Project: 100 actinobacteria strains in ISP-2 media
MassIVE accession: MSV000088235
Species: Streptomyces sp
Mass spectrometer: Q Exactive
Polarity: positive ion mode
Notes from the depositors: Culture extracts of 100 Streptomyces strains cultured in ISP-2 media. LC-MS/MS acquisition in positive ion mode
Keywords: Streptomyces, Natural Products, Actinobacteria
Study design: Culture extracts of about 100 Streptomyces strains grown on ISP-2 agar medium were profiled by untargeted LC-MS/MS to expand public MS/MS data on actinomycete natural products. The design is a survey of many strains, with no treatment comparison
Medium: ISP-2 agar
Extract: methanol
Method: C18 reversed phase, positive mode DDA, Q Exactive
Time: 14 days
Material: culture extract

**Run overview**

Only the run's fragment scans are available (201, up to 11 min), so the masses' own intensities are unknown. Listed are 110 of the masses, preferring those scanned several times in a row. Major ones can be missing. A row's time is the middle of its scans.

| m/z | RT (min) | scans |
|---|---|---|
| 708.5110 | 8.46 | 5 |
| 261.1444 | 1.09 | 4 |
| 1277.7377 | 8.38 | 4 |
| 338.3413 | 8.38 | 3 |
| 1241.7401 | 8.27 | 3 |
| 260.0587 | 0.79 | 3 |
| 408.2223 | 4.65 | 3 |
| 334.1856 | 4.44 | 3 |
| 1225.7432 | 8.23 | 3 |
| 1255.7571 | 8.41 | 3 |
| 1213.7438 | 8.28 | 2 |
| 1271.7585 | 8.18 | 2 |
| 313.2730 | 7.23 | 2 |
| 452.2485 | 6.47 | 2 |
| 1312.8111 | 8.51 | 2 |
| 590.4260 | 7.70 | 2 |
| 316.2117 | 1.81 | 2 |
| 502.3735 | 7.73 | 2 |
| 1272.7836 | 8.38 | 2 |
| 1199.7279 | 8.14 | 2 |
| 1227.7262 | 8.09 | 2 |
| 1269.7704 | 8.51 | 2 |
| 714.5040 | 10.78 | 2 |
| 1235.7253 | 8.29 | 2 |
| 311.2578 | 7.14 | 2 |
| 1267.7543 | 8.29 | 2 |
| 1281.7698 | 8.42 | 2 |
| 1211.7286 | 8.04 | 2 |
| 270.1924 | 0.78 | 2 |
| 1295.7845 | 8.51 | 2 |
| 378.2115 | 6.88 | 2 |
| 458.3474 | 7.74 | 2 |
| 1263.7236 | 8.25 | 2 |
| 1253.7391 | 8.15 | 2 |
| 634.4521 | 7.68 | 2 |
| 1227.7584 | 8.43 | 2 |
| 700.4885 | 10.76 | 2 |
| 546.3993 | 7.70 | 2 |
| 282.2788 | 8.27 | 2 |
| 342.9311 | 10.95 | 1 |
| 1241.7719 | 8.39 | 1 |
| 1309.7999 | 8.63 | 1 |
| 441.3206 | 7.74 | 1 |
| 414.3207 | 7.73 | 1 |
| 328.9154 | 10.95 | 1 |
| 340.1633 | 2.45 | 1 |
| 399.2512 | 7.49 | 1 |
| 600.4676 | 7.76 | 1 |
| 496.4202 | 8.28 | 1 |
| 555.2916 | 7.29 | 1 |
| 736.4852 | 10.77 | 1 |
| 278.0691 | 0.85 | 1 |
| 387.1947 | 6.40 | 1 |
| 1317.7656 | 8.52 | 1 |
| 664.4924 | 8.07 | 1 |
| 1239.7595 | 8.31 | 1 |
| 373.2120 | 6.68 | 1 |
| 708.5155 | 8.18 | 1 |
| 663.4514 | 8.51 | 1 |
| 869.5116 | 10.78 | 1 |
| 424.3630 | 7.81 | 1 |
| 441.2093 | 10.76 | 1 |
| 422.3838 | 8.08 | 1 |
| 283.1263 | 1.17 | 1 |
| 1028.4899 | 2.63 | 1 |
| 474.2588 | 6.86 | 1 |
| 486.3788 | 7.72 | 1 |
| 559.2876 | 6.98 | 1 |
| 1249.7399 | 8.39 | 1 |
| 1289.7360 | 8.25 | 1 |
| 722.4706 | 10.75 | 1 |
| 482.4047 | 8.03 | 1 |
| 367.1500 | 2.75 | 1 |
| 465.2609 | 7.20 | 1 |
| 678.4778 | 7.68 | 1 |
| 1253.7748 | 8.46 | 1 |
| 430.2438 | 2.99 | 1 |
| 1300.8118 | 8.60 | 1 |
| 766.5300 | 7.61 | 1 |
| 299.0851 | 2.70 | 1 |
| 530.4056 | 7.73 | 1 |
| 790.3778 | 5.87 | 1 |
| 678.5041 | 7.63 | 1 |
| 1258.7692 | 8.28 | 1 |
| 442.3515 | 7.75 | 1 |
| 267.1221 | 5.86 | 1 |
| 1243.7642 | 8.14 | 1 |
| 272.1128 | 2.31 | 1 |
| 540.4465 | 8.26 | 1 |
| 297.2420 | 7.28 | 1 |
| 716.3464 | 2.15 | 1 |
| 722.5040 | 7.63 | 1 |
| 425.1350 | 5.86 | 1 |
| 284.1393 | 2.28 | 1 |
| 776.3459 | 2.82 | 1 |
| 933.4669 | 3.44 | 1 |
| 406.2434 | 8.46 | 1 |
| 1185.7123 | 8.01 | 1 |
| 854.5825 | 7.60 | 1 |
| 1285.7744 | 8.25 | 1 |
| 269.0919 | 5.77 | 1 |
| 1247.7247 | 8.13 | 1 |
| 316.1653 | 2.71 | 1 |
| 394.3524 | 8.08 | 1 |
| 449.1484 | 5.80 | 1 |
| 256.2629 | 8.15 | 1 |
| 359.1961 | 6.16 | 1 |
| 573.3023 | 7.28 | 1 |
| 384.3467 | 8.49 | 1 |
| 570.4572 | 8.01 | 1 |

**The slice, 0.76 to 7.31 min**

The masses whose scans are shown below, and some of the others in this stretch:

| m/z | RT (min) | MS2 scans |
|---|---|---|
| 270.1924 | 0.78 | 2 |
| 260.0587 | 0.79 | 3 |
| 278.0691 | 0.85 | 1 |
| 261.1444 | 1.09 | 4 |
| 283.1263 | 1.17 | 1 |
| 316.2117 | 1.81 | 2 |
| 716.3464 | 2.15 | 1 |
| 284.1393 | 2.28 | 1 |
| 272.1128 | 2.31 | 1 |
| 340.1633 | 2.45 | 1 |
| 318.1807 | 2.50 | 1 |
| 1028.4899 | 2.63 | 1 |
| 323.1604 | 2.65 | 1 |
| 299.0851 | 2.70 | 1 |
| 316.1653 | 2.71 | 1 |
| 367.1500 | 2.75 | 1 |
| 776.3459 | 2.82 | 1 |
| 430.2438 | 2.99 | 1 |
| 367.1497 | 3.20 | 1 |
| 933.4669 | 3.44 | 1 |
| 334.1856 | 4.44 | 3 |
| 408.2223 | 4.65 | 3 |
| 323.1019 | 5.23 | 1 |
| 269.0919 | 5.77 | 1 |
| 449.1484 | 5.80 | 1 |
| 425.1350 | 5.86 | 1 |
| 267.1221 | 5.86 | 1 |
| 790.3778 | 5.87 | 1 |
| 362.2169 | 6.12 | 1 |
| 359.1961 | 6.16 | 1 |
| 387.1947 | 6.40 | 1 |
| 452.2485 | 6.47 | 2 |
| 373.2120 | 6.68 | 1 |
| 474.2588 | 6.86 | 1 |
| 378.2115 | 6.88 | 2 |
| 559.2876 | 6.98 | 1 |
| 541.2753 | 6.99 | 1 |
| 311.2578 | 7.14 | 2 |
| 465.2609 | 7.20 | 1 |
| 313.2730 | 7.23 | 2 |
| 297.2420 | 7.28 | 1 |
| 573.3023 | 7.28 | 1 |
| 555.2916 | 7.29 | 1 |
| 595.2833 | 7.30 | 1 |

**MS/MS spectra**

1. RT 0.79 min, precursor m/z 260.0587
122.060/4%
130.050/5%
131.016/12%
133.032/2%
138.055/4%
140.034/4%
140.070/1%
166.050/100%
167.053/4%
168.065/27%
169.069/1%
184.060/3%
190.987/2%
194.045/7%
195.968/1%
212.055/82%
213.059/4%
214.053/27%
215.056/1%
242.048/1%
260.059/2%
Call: The ion is C10H14NO5S+. Estimated probability 0.98.
Assigned peaks: 260.059 precursor; 214.053 C9H12NO3S+; 212.055 C9H10NO5+; 194.045 C9H8NO4+; 168.065 C8H10NO3+; 166.050 C8H8NO3+; 140.034 C6H6NO3+; 131.016 C5H7O2S+; 130.050 C5H8NO3+; 122.060 C7H8NO+

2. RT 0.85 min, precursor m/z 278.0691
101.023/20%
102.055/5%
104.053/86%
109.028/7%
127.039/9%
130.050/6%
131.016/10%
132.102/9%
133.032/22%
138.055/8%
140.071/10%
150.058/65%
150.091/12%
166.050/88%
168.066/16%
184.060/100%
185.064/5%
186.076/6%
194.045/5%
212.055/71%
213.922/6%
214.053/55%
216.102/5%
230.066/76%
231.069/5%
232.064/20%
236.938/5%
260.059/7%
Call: Likely formula C10H15NO6S ([M+H]+, ion C10H16NO6S+). Estimated probability 0.99. Class: Carboxylic acids and derivatives.
Assigned peaks: 260.059 C10H14NO5S+; 232.064 C9H14NO4S+; 230.066 C9H12NO6+; 214.053 C9H12NO3S+; 212.055 C9H10NO5+; 194.045 C9H8NO4+; 186.076 C8H12NO4+; 184.060 C8H10NO4+; 168.066 C8H10NO3+; 166.050 C8H8NO3+; 150.091 C9H12NO+; 150.058 C5H12NO2S+; 140.071 C7H10NO2+; 138.055 C7H8NO2+; 133.032 C5H9O2S+; 132.102 C6H14NO2+; 131.016 C5H7O2S+; 130.050 C5H8NO3+; 127.039 C6H7O3+; 109.028 C6H5O2+; 104.053 C4H10NS+; 102.055 C4H8NO2+; 101.023 C4H5O3+

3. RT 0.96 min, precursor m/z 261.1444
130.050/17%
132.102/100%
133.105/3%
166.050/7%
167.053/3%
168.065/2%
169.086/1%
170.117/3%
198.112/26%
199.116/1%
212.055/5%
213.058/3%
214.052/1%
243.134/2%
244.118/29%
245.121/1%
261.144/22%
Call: Tentatively gamma-Glutamylleucine, CC(C)CC(NC(=O)CCC(N)C(=O)O)C(=O)O or a related isomer (C11H20N2O5, [M+H]+). Estimated probability 0.67. Class: Carboxylic acids and derivatives.
Assigned peaks: 261.144 precursor; 244.118 C11H18NO5+; 198.112 C10H16NO3+; 166.050 C8H8NO3+; 132.102 C6H14NO2+; 130.050 C5H8NO3+

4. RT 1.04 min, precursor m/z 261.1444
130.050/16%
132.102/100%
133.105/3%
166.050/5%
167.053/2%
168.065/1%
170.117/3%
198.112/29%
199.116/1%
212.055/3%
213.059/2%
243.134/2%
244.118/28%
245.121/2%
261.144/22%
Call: Tentatively gamma-Glutamylleucine, CC(C)CC(NC(=O)CCC(N)C(=O)O)C(=O)O or a related isomer (C11H20N2O5, [M+H]+). Estimated probability 0.67.
Assigned peaks: 261.144 precursor; 244.118 C11H18NO5+; 198.112 C10H16NO3+; 166.050 C8H8NO3+; 132.102 C6H14NO2+; 130.050 C5H8NO3+

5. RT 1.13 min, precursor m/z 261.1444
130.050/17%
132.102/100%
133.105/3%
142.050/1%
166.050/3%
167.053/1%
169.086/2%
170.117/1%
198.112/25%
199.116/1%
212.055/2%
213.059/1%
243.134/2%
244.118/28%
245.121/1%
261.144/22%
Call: Tentatively gamma-Glutamylleucine, CC(C)CC(NC(=O)CCC(N)C(=O)O)C(=O)O or a related isomer (C11H20N2O5, [M+H]+). Estimated probability 0.67.
Assigned peaks: 261.144 precursor; 244.118 C11H18NO5+; 198.112 C10H16NO3+; 132.102 C6H14NO2+; 130.050 C5H8NO3+

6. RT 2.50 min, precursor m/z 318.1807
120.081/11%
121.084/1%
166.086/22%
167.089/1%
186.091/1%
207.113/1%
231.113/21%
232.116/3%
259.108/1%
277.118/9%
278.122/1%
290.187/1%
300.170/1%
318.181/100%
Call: Best ion formula, uncertain: C17H24N3O3+. Estimated probability 0.51.
Assigned peaks: 318.181 precursor; 259.108 C14H15N2O3+; 231.113 C13H15N2O2+; 186.091 C12H12NO+; 166.086 C9H12NO2+; 120.081 C8H10N+

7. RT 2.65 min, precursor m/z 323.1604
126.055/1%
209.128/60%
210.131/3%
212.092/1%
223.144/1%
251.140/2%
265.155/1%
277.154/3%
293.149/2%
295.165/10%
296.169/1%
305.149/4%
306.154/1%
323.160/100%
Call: Likely formula C16H22N2O5 ([M+H]+, ion C16H23N2O5+). Estimated probability 0.77.
Assigned peaks: 323.160 precursor; 305.149 C16H21N2O4+; 295.165 C15H23N2O4+; 277.154 C15H21N2O3+; 209.128 C11H17N2O2+

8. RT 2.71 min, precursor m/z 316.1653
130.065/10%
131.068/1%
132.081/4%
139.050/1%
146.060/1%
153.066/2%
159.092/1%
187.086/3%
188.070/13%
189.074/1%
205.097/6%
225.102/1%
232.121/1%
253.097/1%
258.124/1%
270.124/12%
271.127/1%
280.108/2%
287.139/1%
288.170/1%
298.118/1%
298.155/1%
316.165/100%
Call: Likely formula C17H21N3O3 ([M+H]+, ion C17H22N3O3+). Estimated probability 0.88.
Assigned peaks: 316.165 precursor; 298.155 C17H20N3O2+; 288.170 C16H22N3O2+; 287.139 C16H19N2O3+; 270.124 C15H16N3O2+; 258.124 C14H16N3O2+; 253.097 C15H13N2O2+; 225.102 C14H13N2O+; 205.097 C11H13N2O2+; 188.070 C11H10NO2+; 187.086 C11H11N2O+; 159.092 C10H11N2+; 153.066 C7H9N2O2+; 146.060 C9H8NO+; 139.050 C6H7N2O2+; 132.081 C9H10N+; 130.065 C9H8N+
Candidates, with the chance of each: O=C(NC1CCCC1)NC(Cc1c[nH]c2ccccc12)C(=O)O as [M+H]+ 11%; CC=CC=CC(=O)NC(Cc1c[nH]c2ccccc12)C(=O)O as [M+NH4]+ 4%; CC1CNC(C(=O)NC(Cc2c[nH]c3ccccc23)C(=O)O)C1 as [M+H]+ 3%; not listed 82%

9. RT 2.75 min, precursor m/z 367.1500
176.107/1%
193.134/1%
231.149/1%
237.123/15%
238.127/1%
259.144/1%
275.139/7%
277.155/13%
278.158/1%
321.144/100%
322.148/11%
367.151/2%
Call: Likely formula C17H22N2O7 ([M+H]+, ion C17H23N2O7+). Estimated probability 0.94. Class: Carboxylic acids and derivatives.
Assigned peaks: 367.151 precursor; 321.144 C16H21N2O5+; 277.155 C15H21N2O3+; 275.139 C15H19N2O3+; 237.123 C12H17N2O3+

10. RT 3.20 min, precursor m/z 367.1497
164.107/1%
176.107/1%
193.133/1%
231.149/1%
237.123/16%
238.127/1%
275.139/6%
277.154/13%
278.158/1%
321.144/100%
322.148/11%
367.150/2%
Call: Likely formula C17H22N2O7 ([M+H]+, ion C17H23N2O7+). Estimated probability 0.94.
Assigned peaks: 367.150 precursor; 321.144 C16H21N2O5+; 277.154 C15H21N2O3+; 275.139 C15H19N2O3+; 237.123 C12H17N2O3+

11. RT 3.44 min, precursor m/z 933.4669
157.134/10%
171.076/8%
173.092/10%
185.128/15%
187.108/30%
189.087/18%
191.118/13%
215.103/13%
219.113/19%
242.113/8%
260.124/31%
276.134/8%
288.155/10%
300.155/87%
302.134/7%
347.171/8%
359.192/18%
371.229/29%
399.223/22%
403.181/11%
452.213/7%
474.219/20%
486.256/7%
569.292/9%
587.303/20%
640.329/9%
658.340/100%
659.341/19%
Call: Fragments with one fitting formula: 173.092 C7H13N2O3+, 171.076 C7H11N2O3+.

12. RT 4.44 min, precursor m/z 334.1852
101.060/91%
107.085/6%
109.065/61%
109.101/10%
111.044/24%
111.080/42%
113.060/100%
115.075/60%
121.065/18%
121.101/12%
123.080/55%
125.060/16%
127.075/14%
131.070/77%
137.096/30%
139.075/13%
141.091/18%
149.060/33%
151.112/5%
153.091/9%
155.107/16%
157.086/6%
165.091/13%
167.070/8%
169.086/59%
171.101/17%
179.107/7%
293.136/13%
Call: Likely formula C15H24O7 ([M+NH4]+, ion C15H28NO7+). A better scan would help confirm this. Estimated probability 0.74.
Assigned peaks: 179.107 C11H15O2+; 171.101 C9H15O3+; 169.086 C9H13O3+; 167.070 C9H11O3+; 165.091 C10H13O2+; 157.086 C8H13O3+; 155.107 C9H15O2+; 153.091 C9H13O2+; 151.112 C10H15O+; 149.060 C9H9O2+; 141.091 C8H13O2+; 139.075 C8H11O2+; 137.096 C9H13O+; 131.070 C6H11O3+; 127.075 C7H11O2+; 125.060 C7H9O2+; 123.080 C8H11O+; 121.101 C9H13+; 121.065 C8H9O+; 115.075 C6H11O2+; 113.060 C6H9O2+; 111.080 C7H11O+; 111.044 C6H7O2+; 109.101 C8H13+; 109.065 C7H9O+; 107.085 C8H11+; 101.060 C5H9O2+

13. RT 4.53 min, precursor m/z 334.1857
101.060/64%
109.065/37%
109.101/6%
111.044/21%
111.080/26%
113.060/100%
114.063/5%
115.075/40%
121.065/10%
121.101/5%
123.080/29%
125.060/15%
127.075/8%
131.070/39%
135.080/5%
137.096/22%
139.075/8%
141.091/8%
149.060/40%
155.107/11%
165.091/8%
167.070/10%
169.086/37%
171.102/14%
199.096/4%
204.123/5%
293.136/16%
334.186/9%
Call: Likely formula C15H24O7 ([M+NH4]+, ion C15H28NO7+). Estimated probability 0.87.
Assigned peaks: 334.186 precursor; 204.123 C9H18NO4+; 199.096 C10H15O4+; 171.102 C9H15O3+; 169.086 C9H13O3+; 167.070 C9H11O3+; 165.091 C10H13O2+; 155.107 C9H15O2+; 149.060 C9H9O2+; 141.091 C8H13O2+; 139.075 C8H11O2+; 137.096 C9H13O+; 135.080 C9H11O+; 131.070 C6H11O3+; 127.075 C7H11O2+; 125.060 C7H9O2+; 123.080 C8H11O+; 121.101 C9H13+; 121.065 C8H9O+; 115.075 C6H11O2+; 113.060 C6H9O2+; 111.080 C7H11O+; 111.044 C6H7O2+; 109.101 C8H13+; 109.065 C7H9O+; 101.060 C5H9O2+

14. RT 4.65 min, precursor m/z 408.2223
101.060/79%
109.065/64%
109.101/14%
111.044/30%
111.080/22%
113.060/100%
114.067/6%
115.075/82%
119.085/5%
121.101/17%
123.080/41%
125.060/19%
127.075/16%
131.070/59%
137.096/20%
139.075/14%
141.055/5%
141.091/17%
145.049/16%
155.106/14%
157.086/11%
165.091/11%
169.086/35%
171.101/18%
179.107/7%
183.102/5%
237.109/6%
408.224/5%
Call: Likely formula C18H30O9 ([M+NH4]+, ion C18H34NO9+). Estimated probability 0.76.
Assigned peaks: 408.224 precursor; 183.102 C10H15O3+; 179.107 C11H15O2+; 171.101 C9H15O3+; 169.086 C9H13O3+; 165.091 C10H13O2+; 157.086 C8H13O3+; 155.106 C9H15O2+; 145.049 C6H9O4+; 141.091 C8H13O2+; 141.055 C7H9O3+; 139.075 C8H11O2+; 137.096 C9H13O+; 131.070 C6H11O3+; 127.075 C7H11O2+; 125.060 C7H9O2+; 123.080 C8H11O+; 121.101 C9H13+; 119.085 C9H11+; 115.075 C6H11O2+; 113.060 C6H9O2+; 111.080 C7H11O+; 111.044 C6H7O2+; 109.101 C8H13+; 109.065 C7H9O+; 101.060 C5H9O2+

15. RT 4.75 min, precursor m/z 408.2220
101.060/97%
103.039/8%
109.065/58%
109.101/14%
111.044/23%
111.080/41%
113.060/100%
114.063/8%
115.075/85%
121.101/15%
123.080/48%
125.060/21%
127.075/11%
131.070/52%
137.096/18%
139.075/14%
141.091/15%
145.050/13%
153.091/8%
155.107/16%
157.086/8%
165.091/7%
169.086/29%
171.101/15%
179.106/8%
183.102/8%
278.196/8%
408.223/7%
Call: Likely formula C18H30O9 ([M+NH4]+, ion C18H34NO9+). Estimated probability 0.76.
Assigned peaks: 408.223 precursor; 278.196 C13H28NO5+; 183.102 C10H15O3+; 179.106 C11H15O2+; 171.101 C9H15O3+; 169.086 C9H13O3+; 165.091 C10H13O2+; 157.086 C8H13O3+; 155.107 C9H15O2+; 153.091 C9H13O2+; 145.050 C6H9O4+; 141.091 C8H13O2+; 139.075 C8H11O2+; 137.096 C9H13O+; 131.070 C6H11O3+; 127.075 C7H11O2+; 125.060 C7H9O2+; 123.080 C8H11O+; 121.101 C9H13+; 115.075 C6H11O2+; 113.060 C6H9O2+; 111.080 C7H11O+; 111.044 C6H7O2+; 109.101 C8H13+; 109.065 C7H9O+; 103.039 C4H7O3+; 101.060 C5H9O2+

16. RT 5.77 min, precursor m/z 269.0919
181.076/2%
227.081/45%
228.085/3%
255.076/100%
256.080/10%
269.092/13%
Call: Likely formula C15H12N2O3 ([M+H]+, ion C15H13N2O3+). Estimated probability 0.98.
Assigned peaks: 269.092 precursor; 255.076 C14H11N2O3+; 227.081 C13H11N2O2+
Candidates for C15H12N2O3 [M+H]+, with the chance of each: COC(=O)c1cc2c([nH]c3ccccc32)c(C(C)=O)n1 25%; COC(=O)c1cc2c([nH]c3ccccc32)c(C=CO)n1 (in silico) 5%; COC(=O)c1nc(C=O)c2[nH]c3ccccc3c2c1C 5%; not listed 65%

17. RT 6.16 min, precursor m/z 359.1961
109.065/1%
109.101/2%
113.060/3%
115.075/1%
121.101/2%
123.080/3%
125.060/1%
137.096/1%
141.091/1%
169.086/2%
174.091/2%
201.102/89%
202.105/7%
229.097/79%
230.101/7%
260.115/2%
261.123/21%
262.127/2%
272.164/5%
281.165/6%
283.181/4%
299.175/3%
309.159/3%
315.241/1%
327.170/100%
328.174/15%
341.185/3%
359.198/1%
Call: Likely formula C20H26N2O4 ([M+H]+, ion C20H27N2O4+). Estimated probability 0.96.
Assigned peaks: 359.198 precursor; 327.170 C19H23N2O3+; 281.165 C18H21N2O+; 272.164 C17H22NO2+; 261.123 C14H17N2O3+; 229.097 C13H13N2O2+; 201.102 C12H13N2O+

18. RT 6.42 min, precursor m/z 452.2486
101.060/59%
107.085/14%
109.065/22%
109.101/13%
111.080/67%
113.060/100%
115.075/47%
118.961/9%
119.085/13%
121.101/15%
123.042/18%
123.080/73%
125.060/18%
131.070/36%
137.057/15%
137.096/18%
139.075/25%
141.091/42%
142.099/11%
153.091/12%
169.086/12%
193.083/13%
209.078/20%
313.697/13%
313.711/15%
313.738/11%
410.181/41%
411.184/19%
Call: Best ion formula, uncertain: C20H38NO10+. Estimated probability 0.55.
Assigned peaks: 169.086 C9H13O3+; 153.091 C9H13O2+; 141.091 C8H13O2+; 139.075 C8H11O2+; 137.096 C9H13O+; 131.070 C6H11O3+; 125.060 C7H9O2+; 123.080 C8H11O+; 121.101 C9H13+; 119.085 C9H11+; 115.075 C6H11O2+; 113.060 C6H9O2+; 111.080 C7H11O+; 109.101 C8H13+; 109.065 C7H9O+; 107.085 C8H11+; 101.060 C5H9O2+

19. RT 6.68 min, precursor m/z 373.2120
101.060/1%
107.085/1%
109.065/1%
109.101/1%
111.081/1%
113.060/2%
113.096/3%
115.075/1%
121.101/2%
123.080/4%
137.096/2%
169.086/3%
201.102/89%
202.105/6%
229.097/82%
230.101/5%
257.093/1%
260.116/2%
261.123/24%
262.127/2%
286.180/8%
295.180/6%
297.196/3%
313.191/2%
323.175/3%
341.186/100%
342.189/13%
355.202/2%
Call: Best ion formula, uncertain: C21H29N2O4+. Estimated probability 0.64.
Assigned peaks: 341.186 C20H25N2O3+; 295.180 C19H23N2O+; 286.180 C18H24NO2+; 261.123 C14H17N2O3+; 229.097 C13H13N2O2+; 201.102 C12H13N2O+

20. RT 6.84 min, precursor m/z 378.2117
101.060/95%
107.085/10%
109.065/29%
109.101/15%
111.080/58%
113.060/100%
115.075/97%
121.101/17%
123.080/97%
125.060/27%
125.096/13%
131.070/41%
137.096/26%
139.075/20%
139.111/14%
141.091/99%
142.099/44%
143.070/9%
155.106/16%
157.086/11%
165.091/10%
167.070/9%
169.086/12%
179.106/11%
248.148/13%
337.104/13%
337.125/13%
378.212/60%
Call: Best ion formula, uncertain: C17H32NO8+. Estimated probability 0.58.
Assigned peaks: 378.212 precursor; 248.148 C11H22NO5+; 179.106 C11H15O2+; 169.086 C9H13O3+; 167.070 C9H11O3+; 165.091 C10H13O2+; 157.086 C8H13O3+; 155.106 C9H15O2+; 143.070 C7H11O3+; 141.091 C8H13O2+; 139.111 C9H15O+; 139.075 C8H11O2+; 137.096 C9H13O+; 131.070 C6H11O3+; 125.096 C8H13O+; 125.060 C7H9O2+; 123.080 C8H11O+; 121.101 C9H13+; 115.075 C6H11O2+; 113.060 C6H9O2+; 111.080 C7H11O+; 109.101 C8H13+; 109.065 C7H9O+; 107.085 C8H11+; 101.060 C5H9O2+

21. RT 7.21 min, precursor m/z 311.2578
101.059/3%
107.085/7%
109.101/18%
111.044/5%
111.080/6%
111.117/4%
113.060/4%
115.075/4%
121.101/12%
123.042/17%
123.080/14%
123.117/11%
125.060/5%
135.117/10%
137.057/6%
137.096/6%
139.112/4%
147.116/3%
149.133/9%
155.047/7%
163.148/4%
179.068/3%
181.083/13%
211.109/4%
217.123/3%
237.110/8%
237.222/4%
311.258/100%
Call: Tentatively the lipid MG 16:1 (C19H36O4, [M+H-H2O]+). Estimated probability 0.54.
Assigned peaks: 311.258 precursor; 237.222 C16H29O+; 163.148 C12H19+; 149.133 C11H17+; 147.116 C11H15+; 139.112 C9H15O+; 137.096 C9H13O+; 135.117 C10H15+; 125.060 C7H9O2+; 123.117 C9H15+; 123.080 C8H11O+; 121.101 C9H13+; 115.075 C6H11O2+; 113.060 C6H9O2+; 111.117 C8H15+; 111.080 C7H11O+; 111.044 C6H7O2+; 109.101 C8H13+; 107.085 C8H11+; 101.059 C5H9O2+

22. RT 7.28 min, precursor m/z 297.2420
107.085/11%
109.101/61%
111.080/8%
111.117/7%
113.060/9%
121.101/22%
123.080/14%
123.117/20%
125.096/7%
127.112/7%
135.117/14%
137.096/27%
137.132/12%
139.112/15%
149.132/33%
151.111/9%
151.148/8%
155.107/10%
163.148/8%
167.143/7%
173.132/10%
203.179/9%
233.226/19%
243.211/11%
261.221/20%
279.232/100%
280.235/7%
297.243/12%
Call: The ion is C18H33O3+. Estimated probability 1.00.
Assigned peaks: 297.243 precursor; 279.232 C18H31O2+; 261.221 C18H29O+; 243.211 C18H27+; 233.226 C17H29+; 203.179 C15H23+; 167.143 C11H19O+; 163.148 C12H19+; 155.107 C9H15O2+; 151.148 C11H19+; 151.111 C10H15O+; 149.132 C11H17+; 139.112 C9H15O+; 137.132 C10H17+; 137.096 C9H13O+; 135.117 C10H15+; 127.112 C8H15O+; 125.096 C8H13O+; 123.117 C9H15+; 123.080 C8H11O+; 121.101 C9H13+; 113.060 C6H9O2+; 111.117 C8H15+; 111.080 C7H11O+; 109.101 C8H13+; 107.085 C8H11+

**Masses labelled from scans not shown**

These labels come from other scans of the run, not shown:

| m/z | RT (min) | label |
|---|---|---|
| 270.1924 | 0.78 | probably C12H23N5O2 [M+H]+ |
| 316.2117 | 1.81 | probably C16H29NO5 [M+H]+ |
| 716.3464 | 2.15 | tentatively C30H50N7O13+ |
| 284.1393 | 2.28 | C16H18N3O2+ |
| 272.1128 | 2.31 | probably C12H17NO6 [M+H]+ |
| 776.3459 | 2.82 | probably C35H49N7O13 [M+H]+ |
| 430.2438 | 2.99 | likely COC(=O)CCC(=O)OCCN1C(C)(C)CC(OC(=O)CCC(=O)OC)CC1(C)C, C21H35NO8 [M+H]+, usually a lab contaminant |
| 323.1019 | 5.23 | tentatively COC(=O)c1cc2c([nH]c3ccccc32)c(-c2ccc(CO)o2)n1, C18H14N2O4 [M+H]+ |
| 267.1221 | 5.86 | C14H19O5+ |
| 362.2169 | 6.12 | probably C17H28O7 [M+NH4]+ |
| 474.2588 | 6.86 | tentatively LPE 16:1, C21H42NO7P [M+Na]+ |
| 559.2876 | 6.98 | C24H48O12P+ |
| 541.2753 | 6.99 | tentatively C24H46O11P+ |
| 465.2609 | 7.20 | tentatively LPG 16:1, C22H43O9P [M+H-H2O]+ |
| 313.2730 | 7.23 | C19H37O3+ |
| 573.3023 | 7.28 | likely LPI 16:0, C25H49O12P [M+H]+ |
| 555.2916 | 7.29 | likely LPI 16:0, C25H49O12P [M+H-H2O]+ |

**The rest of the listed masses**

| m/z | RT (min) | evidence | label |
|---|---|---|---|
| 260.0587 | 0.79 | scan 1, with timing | probably [M+H-H2O]+ of the molecule that gives 278.0691 (C10H15NO6S) |
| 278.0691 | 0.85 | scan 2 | probably C10H15NO6S [M+H]+ |
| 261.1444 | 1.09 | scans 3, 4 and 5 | tentatively gamma-Glutamylleucine or an isomer, C11H20N2O5 [M+H]+ |
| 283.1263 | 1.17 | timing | probably [M+Na]+ of the molecule that gives 261.1444 (tentatively gamma-Glutamylleucine or an isomer) |
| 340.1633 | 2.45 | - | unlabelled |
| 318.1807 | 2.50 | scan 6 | tentatively C17H24N3O3+ |
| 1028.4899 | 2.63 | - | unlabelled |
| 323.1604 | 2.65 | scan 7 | probably C16H22N2O5 [M+H]+ |
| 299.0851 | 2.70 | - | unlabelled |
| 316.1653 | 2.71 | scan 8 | probably C17H21N3O3 [M+H]+ |
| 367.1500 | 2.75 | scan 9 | probably C17H22N2O7 [M+H]+ |
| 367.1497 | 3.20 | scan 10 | probably C17H22N2O7 [M+H]+ |
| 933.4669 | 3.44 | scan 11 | unlabelled |
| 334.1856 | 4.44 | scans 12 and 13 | probably C15H24O7 [M+NH4]+ |
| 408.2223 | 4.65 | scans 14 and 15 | probably C18H30O9 [M+NH4]+ |
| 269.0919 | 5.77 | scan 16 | probably C15H12N2O3 [M+H]+ |
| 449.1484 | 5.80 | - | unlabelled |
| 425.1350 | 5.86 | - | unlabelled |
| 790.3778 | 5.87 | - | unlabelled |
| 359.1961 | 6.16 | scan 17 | probably C20H26N2O4 [M+H]+ |
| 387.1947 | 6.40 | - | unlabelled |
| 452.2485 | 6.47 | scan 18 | tentatively C20H38NO10+ |
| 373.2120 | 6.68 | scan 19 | tentatively C21H29N2O4+ |
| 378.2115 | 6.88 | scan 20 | tentatively C17H32NO8+ |
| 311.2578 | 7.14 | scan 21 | tentatively MG 16:1, C19H36O4 [M+H-H2O]+ |
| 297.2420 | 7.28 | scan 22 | C18H33O3+ |
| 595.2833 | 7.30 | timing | probably [M+Na]+ of the molecule that gives 573.3023 (likely LPI 16:0) |

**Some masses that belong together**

- At 0.85 min, 2 masses probably come from one molecule, C10H15NO6S: 278.0691 [M+H]+ and 260.0587 [M+H-H2O]+.
- At 1.09 min, 2 masses probably come from one molecule, tentatively gamma-Glutamylleucine or an isomer (C11H20N2O5): 261.1444 [M+H]+ and 283.1263 [M+Na]+.
- At 7.28 min, 2 masses probably come from one molecule, likely LPI 16:0 (C25H49O12P): 573.3023 [M+H]+ and 595.2833 [M+Na]+.